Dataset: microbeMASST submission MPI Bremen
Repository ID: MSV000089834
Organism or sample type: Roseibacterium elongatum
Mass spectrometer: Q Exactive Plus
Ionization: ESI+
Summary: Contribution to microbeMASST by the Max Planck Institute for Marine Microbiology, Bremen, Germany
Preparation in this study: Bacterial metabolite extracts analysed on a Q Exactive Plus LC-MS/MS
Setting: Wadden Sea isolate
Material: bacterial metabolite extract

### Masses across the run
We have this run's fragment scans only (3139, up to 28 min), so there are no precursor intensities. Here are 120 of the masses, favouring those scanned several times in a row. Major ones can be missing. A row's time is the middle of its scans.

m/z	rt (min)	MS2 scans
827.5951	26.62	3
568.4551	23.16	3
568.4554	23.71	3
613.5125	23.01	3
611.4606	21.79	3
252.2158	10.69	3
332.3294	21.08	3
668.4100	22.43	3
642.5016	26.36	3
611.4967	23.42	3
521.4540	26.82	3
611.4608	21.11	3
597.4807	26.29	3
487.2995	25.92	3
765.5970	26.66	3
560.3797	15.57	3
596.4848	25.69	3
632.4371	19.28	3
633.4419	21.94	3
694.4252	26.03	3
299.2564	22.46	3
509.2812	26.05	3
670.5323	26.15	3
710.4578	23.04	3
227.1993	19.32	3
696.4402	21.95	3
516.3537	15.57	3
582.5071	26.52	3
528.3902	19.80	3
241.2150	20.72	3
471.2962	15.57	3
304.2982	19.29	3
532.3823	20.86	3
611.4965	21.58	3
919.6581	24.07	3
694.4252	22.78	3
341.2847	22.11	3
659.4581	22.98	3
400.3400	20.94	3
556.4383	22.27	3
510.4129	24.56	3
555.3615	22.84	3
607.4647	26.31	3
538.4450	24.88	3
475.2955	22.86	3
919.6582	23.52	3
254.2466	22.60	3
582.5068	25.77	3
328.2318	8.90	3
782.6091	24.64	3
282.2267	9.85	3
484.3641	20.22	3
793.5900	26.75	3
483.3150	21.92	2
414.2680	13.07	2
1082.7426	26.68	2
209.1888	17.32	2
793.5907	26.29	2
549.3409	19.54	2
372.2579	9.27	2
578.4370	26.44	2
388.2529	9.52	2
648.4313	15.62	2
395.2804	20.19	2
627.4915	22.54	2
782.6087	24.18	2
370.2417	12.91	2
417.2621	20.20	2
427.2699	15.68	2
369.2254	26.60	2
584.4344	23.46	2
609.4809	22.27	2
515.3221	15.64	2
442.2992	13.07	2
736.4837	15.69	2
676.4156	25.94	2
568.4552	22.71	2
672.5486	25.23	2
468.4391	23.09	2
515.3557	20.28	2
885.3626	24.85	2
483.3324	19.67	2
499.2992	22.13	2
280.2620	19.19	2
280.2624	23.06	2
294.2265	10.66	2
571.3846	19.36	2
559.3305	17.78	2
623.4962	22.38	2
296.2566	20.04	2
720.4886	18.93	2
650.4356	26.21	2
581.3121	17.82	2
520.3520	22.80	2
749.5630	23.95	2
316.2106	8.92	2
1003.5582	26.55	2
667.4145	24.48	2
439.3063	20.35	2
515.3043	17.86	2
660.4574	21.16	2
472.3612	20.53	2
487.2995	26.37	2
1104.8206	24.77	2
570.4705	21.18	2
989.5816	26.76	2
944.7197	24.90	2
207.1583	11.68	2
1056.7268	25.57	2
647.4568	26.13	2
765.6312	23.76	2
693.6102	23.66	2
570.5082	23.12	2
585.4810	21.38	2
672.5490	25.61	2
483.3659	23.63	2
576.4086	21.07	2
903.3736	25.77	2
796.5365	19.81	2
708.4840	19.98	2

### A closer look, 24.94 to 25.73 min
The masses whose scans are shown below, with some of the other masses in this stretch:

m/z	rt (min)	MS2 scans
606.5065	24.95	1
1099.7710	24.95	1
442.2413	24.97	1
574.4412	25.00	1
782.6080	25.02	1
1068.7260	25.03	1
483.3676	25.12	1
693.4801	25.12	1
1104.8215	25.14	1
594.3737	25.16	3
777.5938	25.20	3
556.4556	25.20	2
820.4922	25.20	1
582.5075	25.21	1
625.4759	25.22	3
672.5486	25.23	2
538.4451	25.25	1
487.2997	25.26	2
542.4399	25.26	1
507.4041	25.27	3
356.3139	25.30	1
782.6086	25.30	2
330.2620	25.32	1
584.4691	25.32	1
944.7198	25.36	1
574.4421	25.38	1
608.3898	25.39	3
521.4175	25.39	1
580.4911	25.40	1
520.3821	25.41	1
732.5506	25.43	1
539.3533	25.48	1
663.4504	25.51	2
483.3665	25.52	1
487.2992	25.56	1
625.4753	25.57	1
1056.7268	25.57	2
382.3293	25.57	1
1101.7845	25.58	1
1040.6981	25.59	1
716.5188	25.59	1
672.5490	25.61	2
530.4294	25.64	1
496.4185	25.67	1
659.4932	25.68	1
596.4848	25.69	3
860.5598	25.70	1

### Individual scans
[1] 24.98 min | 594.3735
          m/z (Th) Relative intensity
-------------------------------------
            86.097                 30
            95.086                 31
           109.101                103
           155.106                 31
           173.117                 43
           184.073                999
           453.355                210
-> The ion is C29H57NO9P+. Likely class: Glycerophospholipids.
Peak formulas, by exact mass: 109.101 = C8H13+ | 173.117 = C9H17O3+ | 184.073 = C5H15NO4P+ | 453.355 = C27H49O5+

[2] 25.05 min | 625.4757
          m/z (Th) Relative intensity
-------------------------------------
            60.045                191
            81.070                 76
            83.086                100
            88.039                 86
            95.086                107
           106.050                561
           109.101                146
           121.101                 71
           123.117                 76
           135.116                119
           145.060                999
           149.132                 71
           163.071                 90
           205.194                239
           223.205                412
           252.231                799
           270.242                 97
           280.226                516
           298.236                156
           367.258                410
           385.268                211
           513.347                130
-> C35H65N2O7+; most likely C35H64N2O7 as [M+H]+. No structure assigned. Likely class: Carboxylic acids and derivatives.
Peak formulas, by exact mass: 60.045 = C2H6NO+ | 81.070 = C6H9+ | 83.086 = C6H11+ | 88.039 = C3H6NO2+ | 95.086 = C7H11+ | 106.050 = C3H8NO3+ | 109.101 = C8H13+ | 121.101 = C9H13+ | 135.116 = C10H15+ | 145.060 = C5H9N2O3+ | 149.132 = C11H17+ | 163.071 = C5H11N2O4+ | 205.194 = C15H25+ | 223.205 = C15H27O+ | 252.231 = C16H30NO+ | 270.242 = C16H32NO2+ | 280.226 = C17H30NO2+ | 298.236 = C17H32NO3+ | 367.258 = C20H35N2O4+ | 385.268 = C20H37N2O5+
Ranked candidates for C35H64N2O7 [M+H]+: CCCCCC=CCCCCCCCC(=O)OC(CCCCCCC)CCCCCCC(=O)NCC(=O)NC(CO)C(=O)O, p=0.16 | CC(C)CCCCCCCC=CCCC(=O)OC(CCCCCCCCCC(C)C)CC(=O)NCC(=O)NC(CO)C(=O)O (in silico), p=0.11 | not listed, p=0.73

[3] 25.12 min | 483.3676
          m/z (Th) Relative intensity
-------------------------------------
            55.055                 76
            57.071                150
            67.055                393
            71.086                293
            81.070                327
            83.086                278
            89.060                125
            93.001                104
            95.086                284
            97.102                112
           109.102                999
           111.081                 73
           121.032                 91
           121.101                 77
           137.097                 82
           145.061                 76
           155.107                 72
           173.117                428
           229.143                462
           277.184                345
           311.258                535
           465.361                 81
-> C28H51O6+; most likely C28H50O6 as [M+H]+. No structure assigned.
Peak formulas, by exact mass: 55.055 = C4H7+ | 57.071 = C4H9+ | 67.055 = C5H7+ | 71.086 = C5H11+ | 81.070 = C6H9+ | 83.086 = C6H11+ | 95.086 = C7H11+ | 97.102 = C7H13+ | 109.102 = C8H13+ | 111.081 = C7H11O+ | 121.101 = C9H13+ | 137.097 = C9H13O+ | 155.107 = C9H15O2+ | 173.117 = C9H17O3+ | 229.143 = C12H21O4+ | 311.258 = C19H35O3+

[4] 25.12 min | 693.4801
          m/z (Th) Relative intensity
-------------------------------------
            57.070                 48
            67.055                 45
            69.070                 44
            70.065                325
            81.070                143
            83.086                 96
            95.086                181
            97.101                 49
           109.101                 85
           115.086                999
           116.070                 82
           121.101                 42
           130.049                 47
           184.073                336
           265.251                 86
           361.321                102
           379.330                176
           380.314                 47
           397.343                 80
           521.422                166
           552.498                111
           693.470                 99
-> By mass alone: 116.070 C5H10NO2+, 115.086 C5H11N2O+, 109.101 C8H13+, 95.086 C7H11+, 83.086 C6H11+, 81.070 C6H9+, 70.065 C4H8N+. Commonly read as 70.065 (proline immonium), though other structures fit. Formula: undetermined. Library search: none.

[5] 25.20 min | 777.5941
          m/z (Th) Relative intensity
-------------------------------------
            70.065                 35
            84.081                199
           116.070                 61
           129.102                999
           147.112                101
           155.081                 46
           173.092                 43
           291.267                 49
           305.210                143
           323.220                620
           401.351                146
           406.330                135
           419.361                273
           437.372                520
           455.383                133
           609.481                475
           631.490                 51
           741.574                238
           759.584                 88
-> By mass alone: 147.112 C6H15N2O2+, 129.102 C6H13N2O+, 116.070 C5H10NO2+, 84.081 C5H10N+. Commonly read as 84.081 (lysine or pipecolate immonium), though other structures fit. Formula: undetermined. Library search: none.

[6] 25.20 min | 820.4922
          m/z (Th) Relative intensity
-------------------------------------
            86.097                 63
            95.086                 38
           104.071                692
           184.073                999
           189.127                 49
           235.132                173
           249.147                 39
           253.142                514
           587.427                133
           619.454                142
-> By mass alone: 104.071 C4H10NO2+, 86.097 C5H12N+. Formula: undetermined. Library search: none.

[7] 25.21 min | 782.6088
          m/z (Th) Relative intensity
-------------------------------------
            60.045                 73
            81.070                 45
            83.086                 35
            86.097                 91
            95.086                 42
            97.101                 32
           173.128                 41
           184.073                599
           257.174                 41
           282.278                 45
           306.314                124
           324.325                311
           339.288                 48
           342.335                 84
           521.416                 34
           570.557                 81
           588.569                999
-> By mass alone: 86.097 C5H12N+, 60.045 C2H6NO+. Formula: undetermined. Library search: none.

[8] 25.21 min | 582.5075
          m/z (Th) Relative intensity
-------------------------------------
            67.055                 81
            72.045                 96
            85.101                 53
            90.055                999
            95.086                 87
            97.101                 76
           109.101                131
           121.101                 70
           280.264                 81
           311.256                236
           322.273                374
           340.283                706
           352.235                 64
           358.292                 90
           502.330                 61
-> C35H68NO5+; most likely C35H67NO5 as [M+H]+. No structure assigned.
Peak formulas, by exact mass: 67.055 = C5H7+ | 72.045 = C3H6NO+ | 85.101 = C6H13+ | 90.055 = C3H8NO2+ | 95.086 = C7H11+ | 97.101 = C7H13+ | 109.101 = C8H13+ | 121.101 = C9H13+ | 280.264 = C18H34NO+ | 322.273 = C20H36NO2+ | 340.283 = C20H38NO3+
Ranked candidates for C35H67NO5 [M+H]+: CC(C)CCCCCCCCCCCC(=O)OC(CCCCCCCCCCCC(C)C)CC(=O)NCCC(=O)O (in silico), p=0.14 | COC(=O)CNC(=O)CC(CCCCCCCCCCCC(C)C)OC(=O)CCCCCCCCCCCC(C)C (in silico), p=0.04 | not listed, p=0.82

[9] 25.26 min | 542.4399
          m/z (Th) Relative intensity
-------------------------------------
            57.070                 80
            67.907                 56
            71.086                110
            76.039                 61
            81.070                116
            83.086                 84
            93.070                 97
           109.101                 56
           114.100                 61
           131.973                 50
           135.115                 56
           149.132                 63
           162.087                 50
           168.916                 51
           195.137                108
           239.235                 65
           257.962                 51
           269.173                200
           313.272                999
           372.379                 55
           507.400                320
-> By mass alone: 149.132 C11H17+, 109.101 C8H13+, 93.070 C7H9+, 83.086 C6H11+, 81.070 C6H9+, 76.039 C2H6NO2+, 71.086 C5H11+, 57.070 C4H9+. Formula: undetermined. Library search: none.

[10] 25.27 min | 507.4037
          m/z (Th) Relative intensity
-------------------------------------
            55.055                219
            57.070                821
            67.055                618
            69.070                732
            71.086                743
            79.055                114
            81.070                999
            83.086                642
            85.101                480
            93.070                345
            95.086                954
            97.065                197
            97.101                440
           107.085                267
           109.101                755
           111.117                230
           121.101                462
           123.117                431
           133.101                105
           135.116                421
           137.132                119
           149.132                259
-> Ion formula probably C31H55O5+.
Peak formulas, by exact mass: 55.055 = C4H7+ | 57.070 = C4H9+ | 67.055 = C5H7+ | 69.070 = C5H9+ | 71.086 = C5H11+ | 79.055 = C6H7+ | 81.070 = C6H9+ | 83.086 = C6H11+ | 85.101 = C6H13+ | 93.070 = C7H9+ | 95.086 = C7H11+ | 97.065 = C6H9O+ | 97.101 = C7H13+ | 107.085 = C8H11+ | 109.101 = C8H13+ | 111.117 = C8H15+ | 121.101 = C9H13+ | 133.101 = C10H13+ | 135.116 = C10H15+ | 137.132 = C10H17+ | 149.132 = C11H17+

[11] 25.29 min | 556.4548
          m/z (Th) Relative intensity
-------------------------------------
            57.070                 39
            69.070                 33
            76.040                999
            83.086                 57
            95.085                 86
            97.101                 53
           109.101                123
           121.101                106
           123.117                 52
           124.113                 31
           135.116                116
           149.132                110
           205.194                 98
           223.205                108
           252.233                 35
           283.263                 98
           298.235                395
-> The ion is C32H62NO6+. Likely class: Carboxylic acids and derivatives.
Peak formulas, by exact mass: 76.040 = C2H6NO2+ | 83.086 = C6H11+ | 95.085 = C7H11+ | 97.101 = C7H13+ | 109.101 = C8H13+ | 121.101 = C9H13+ | 135.116 = C10H15+ | 149.132 = C11H17+ | 205.194 = C15H25+ | 223.205 = C15H27O+ | 283.263 = C18H35O2+

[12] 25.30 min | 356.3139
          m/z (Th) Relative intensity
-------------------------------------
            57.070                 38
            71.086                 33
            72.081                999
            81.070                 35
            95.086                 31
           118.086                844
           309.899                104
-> C21H42NO3+; most likely C21H41NO3 as [M+H]+. No structure assigned. Likely class: Carboxylic acids and derivatives.
Peak formulas, by exact mass: 72.081 = C4H10N+ | 118.086 = C5H12NO2+

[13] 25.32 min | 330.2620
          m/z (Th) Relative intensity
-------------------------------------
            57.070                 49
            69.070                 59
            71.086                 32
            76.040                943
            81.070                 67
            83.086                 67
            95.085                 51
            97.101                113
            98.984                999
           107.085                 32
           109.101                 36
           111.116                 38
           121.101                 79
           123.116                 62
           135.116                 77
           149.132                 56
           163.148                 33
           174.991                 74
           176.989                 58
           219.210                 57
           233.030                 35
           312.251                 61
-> C18H36NO4+; most likely C18H35NO4 as [M+H]+. No structure assigned. Likely class: Carboxylic acids and derivatives.
Peak formulas, by exact mass: 57.070 = C4H9+ | 69.070 = C5H9+ | 76.040 = C2H6NO2+ | 81.070 = C6H9+ | 83.086 = C6H11+ | 95.085 = C7H11+ | 97.101 = C7H13+ | 121.101 = C9H13+ | 135.116 = C10H15+ | 149.132 = C11H17+ | 219.210 = C16H27+

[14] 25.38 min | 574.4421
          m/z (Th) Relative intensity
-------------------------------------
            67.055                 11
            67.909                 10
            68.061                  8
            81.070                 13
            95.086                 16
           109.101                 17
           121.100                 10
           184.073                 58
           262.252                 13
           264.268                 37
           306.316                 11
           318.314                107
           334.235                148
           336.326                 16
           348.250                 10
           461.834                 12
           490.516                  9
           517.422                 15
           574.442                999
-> By mass alone: 109.101 C8H13+, 95.086 C7H11+, 81.070 C6H9+, 67.055 C5H7+. Formula: undetermined. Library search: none.

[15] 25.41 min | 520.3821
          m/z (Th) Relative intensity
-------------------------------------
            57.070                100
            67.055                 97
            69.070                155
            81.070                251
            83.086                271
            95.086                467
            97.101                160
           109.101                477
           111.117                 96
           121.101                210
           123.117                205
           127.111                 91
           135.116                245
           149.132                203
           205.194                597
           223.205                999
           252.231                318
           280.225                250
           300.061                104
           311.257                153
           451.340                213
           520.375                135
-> Candidate ion formulas, none certain: C27H54NO8+, score 0.77. Under C27H54NO8+: assigned product ions: 311.257 C19H35O3+, 252.231 C16H30NO+, 223.205 C15H27O+, 205.194 C15H25+, 149.132 C11H17+, 135.116 C10H15+, 127.111 C8H15O+, 121.101 C9H13+, 111.117 C8H15+, 109.101 C8H13+, 97.101 C7H13+, 95.086 C7H11+, 83.086 C6H11+, 81.070 C6H9+, 69.070 C5H9+, 67.055 C5H7+, 57.070 C4H9+. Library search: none.

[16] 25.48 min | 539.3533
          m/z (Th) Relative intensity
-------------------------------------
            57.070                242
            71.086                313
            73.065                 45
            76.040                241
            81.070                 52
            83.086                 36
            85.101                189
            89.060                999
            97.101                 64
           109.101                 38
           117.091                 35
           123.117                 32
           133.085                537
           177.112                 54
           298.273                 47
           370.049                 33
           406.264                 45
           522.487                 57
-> Ion formula probably C28H52NaO8+. This ion alone may not settle the call.
Peak formulas, by exact mass: 57.070 = C4H9+ | 71.086 = C5H11+ | 73.065 = C4H9O+ | 81.070 = C6H9+ | 85.101 = C6H13+ | 97.101 = C7H13+

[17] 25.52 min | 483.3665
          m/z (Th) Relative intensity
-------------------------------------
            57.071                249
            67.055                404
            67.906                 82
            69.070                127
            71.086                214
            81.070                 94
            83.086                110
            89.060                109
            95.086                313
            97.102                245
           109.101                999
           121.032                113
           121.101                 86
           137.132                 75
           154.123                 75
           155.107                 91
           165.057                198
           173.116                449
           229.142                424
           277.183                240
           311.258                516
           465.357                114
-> C28H51O6+; most likely C28H50O6 as [M+H]+. No structure assigned.
Peak formulas, by exact mass: 57.071 = C4H9+ | 67.055 = C5H7+ | 69.070 = C5H9+ | 71.086 = C5H11+ | 81.070 = C6H9+ | 83.086 = C6H11+ | 95.086 = C7H11+ | 97.102 = C7H13+ | 109.101 = C8H13+ | 121.101 = C9H13+ | 137.132 = C10H17+ | 155.107 = C9H15O2+ | 173.116 = C9H17O3+ | 229.142 = C12H21O4+ | 311.258 = C19H35O3+ | 465.357 = C28H49O5+ loss of H2O

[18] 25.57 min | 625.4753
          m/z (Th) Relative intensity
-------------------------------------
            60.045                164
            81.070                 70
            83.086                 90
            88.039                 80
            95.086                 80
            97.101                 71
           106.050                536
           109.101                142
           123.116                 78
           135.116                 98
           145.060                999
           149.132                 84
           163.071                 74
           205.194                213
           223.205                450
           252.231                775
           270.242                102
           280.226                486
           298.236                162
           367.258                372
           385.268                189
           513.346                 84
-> C35H65N2O7+; most likely C35H64N2O7 as [M+H]+. No structure assigned.
Peak formulas, by exact mass: 60.045 = C2H6NO+ | 81.070 = C6H9+ | 83.086 = C6H11+ | 88.039 = C3H6NO2+ | 95.086 = C7H11+ | 97.101 = C7H13+ | 106.050 = C3H8NO3+ | 109.101 = C8H13+ | 135.116 = C10H15+ | 145.060 = C5H9N2O3+ | 149.132 = C11H17+ | 163.071 = C5H11N2O4+ | 205.194 = C15H25+ | 223.205 = C15H27O+ | 252.231 = C16H30NO+ | 270.242 = C16H32NO2+ | 280.226 = C17H30NO2+ | 298.236 = C17H32NO3+ | 367.258 = C20H35N2O4+ | 385.268 = C20H37N2O5+
Ranked candidates for C35H64N2O7 [M+H]+: CCCCCC=CCCCCCCCC(=O)OC(CCCCCCC)CCCCCCC(=O)NCC(=O)NC(CO)C(=O)O, p=0.16 | CC(C)CCCCCCCC=CCCC(=O)OC(CCCCCCCCCC(C)C)CC(=O)NCC(=O)NC(CO)C(=O)O (in silico), p=0.11 | not listed, p=0.73

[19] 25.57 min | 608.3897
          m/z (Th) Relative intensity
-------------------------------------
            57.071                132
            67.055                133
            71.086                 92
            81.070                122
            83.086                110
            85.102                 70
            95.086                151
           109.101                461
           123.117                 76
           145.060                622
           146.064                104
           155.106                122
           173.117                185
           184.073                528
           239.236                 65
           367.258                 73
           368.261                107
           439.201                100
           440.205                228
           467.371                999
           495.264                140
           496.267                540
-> The ion is C30H59NO9P+. Likely class: Glycerophospholipids.
Peak formulas, by exact mass: 57.071 = C4H9+ | 67.055 = C5H7+ | 71.086 = C5H11+ | 81.070 = C6H9+ | 83.086 = C6H11+ | 85.102 = C6H13+ | 95.086 = C7H11+ | 109.101 = C8H13+ | 155.106 = C9H15O2+ | 173.117 = C9H17O3+ | 184.073 = C5H15NO4P+ | 239.236 = C16H31O+ | 440.205 = C18H35NO9P+ | 467.371 = C28H51O5+ | 496.267 = C22H43NO9P+

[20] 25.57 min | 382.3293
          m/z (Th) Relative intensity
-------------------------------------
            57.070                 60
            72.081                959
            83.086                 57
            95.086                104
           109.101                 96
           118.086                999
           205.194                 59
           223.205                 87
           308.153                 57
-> Tentatively the lipid FA 18:1 amide of valine (C23H43NO3, [M+H]+).
Peak formulas, by exact mass: 57.070 = C4H9+ | 72.081 = C4H10N+ | 83.086 = C6H11+ | 95.086 = C7H11+ | 109.101 = C8H13+ | 118.086 = C5H12NO2+ | 205.194 = C15H25+ | 223.205 = C15H27O+

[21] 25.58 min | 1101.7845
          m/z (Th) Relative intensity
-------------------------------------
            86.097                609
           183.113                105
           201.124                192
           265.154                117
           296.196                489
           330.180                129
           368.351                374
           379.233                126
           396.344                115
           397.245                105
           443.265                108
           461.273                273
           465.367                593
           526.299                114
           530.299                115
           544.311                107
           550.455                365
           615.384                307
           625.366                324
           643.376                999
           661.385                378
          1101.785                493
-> By mass alone: 86.097 C5H12N+. Commonly read as 86.097 (leucine or isoleucine immonium), though other structures fit. Formula: undetermined. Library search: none.

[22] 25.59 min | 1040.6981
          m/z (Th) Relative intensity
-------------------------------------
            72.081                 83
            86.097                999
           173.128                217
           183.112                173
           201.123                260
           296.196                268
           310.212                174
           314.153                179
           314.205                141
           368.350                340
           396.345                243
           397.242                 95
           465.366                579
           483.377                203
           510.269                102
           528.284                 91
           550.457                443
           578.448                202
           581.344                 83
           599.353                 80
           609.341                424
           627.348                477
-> By mass alone: 86.097 C5H12N+, 72.081 C4H10N+. Commonly read as 86.097 (leucine or isoleucine immonium), though other structures fit. Formula: undetermined. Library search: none.

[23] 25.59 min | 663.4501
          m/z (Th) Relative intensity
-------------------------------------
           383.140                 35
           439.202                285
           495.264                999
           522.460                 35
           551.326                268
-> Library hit: Tris(2,4-di-tert-butylphenyl)phosphate; C42H63O4P; [M+H]+; CC(C)(C)c1ccc(OP(=O)(Oc2ccc(C(C)(C)C)cc2C(C)(C)C)Oc2ccc(C(C)(C)C)cc2C(C)(C)C)c(C(C)(C)C)c1.
Peak formulas, by exact mass: 383.140 = C22H24O4P+ | 439.202 = C26H32O4P+ | 495.264 = C30H40O4P+ | 551.326 = C34H48O4P+

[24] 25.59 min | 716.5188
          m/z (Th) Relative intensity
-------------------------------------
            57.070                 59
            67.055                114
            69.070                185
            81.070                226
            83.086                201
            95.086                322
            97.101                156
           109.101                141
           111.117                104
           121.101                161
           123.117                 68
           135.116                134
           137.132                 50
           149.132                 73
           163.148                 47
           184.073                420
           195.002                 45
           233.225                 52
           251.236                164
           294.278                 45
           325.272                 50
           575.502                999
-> The ion is C39H75NO8P+. Likely class: Glycerophospholipids.
Peak formulas, by exact mass: 57.070 = C4H9+ | 67.055 = C5H7+ | 69.070 = C5H9+ | 81.070 = C6H9+ | 83.086 = C6H11+ | 95.086 = C7H11+ | 97.101 = C7H13+ | 109.101 = C8H13+ | 111.117 = C8H15+ | 121.101 = C9H13+ | 135.116 = C10H15+ | 137.132 = C10H17+ | 149.132 = C11H17+ | 163.148 = C12H19+ | 184.073 = C5H15NO4P+ | 233.225 = C17H29+ | 251.236 = C17H31O+ | 294.278 = C19H36NO+ | 325.272 = C20H37O3+ | 575.502 = C37H67O4+

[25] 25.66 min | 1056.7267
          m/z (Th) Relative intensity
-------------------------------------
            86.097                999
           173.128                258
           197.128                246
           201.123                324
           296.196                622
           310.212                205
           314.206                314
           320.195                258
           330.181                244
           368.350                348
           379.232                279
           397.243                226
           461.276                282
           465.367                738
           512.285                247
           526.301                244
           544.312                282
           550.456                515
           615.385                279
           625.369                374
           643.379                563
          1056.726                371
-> By mass alone: 86.097 C5H12N+. Commonly read as 86.097 (leucine or isoleucine immonium), though other structures fit. Formula: undetermined. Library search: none.

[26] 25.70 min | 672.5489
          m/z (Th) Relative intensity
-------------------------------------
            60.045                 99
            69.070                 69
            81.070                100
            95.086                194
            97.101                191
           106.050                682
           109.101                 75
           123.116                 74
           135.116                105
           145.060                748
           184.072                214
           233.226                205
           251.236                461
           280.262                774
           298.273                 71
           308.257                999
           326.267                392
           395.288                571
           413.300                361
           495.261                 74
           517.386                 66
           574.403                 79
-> The ion is C37H74N3O7+. Likely class: Carboxylic acids and derivatives.
Peak formulas, by exact mass: 60.045 = C2H6NO+ | 69.070 = C5H9+ | 81.070 = C6H9+ | 95.086 = C7H11+ | 97.101 = C7H13+ | 106.050 = C3H8NO3+ | 109.101 = C8H13+ | 135.116 = C10H15+ | 145.060 = C5H9N2O3+ | 233.226 = C17H29+ | 280.262 = C18H34NO+ | 298.273 = C18H36NO2+ | 413.300 = C22H41N2O5+ | 517.386 = C27H53N2O7+

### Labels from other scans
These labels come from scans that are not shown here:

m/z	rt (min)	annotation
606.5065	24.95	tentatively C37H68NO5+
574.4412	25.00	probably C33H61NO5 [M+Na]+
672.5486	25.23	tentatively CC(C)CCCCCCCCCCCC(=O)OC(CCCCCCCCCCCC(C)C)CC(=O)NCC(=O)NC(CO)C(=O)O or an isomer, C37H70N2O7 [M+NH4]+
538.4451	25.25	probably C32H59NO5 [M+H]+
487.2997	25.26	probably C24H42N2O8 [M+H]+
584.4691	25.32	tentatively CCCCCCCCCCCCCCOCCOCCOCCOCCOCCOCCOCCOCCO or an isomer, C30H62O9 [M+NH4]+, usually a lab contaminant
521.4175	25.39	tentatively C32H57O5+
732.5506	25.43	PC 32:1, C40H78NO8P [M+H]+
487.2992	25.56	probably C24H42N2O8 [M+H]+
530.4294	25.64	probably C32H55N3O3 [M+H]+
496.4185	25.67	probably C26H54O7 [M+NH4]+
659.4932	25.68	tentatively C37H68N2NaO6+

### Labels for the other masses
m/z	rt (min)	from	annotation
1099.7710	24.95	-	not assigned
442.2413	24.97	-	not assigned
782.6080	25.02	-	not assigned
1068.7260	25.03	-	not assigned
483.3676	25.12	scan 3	probably C28H50O6 [M+H]+
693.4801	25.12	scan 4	not assigned
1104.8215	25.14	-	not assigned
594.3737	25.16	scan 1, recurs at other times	C29H57NO9P+ (perhaps background, or a peak's tail)
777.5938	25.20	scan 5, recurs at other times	not assigned (perhaps background, or a peak's tail)
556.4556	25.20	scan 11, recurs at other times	C32H62NO6+ (perhaps background, or a peak's tail)
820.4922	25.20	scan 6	not assigned
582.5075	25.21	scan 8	probably C35H67NO5 [M+H]+
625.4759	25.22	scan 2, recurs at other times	probably C35H64N2O7 [M+H]+ (perhaps background, or a peak's tail)
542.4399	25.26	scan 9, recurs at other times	not assigned (perhaps background, or a peak's tail)
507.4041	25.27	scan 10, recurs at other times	tentatively C31H55O5+ (perhaps background, or a peak's tail)
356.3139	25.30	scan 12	probably C21H41NO3 [M+H]+
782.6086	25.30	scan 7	not assigned
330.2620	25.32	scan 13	probably C18H35NO4 [M+H]+
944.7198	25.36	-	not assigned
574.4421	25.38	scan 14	not assigned
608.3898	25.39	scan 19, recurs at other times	C30H59NO9P+ (perhaps background, or a peak's tail)
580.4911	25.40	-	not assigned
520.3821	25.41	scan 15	not assigned
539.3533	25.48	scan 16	tentatively C28H52NaO8+
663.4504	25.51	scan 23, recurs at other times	putatively Tris(2,4-di-tert-butylphenyl)phosphate, C42H63O4P [M+H]+, usually a lab contaminant (perhaps background, or a peak's tail)
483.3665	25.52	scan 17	probably C28H50O6 [M+H]+
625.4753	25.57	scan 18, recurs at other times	probably C35H64N2O7 [M+H]+ (perhaps background, or a peak's tail)
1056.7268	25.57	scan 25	not assigned
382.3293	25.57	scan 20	tentatively FA 18:1 amide of valine, C23H43NO3 [M+H]+
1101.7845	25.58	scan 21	not assigned
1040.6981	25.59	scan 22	not assigned
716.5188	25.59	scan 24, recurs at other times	C39H75NO8P+ (perhaps background, or a peak's tail)
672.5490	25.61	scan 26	C37H74N3O7+
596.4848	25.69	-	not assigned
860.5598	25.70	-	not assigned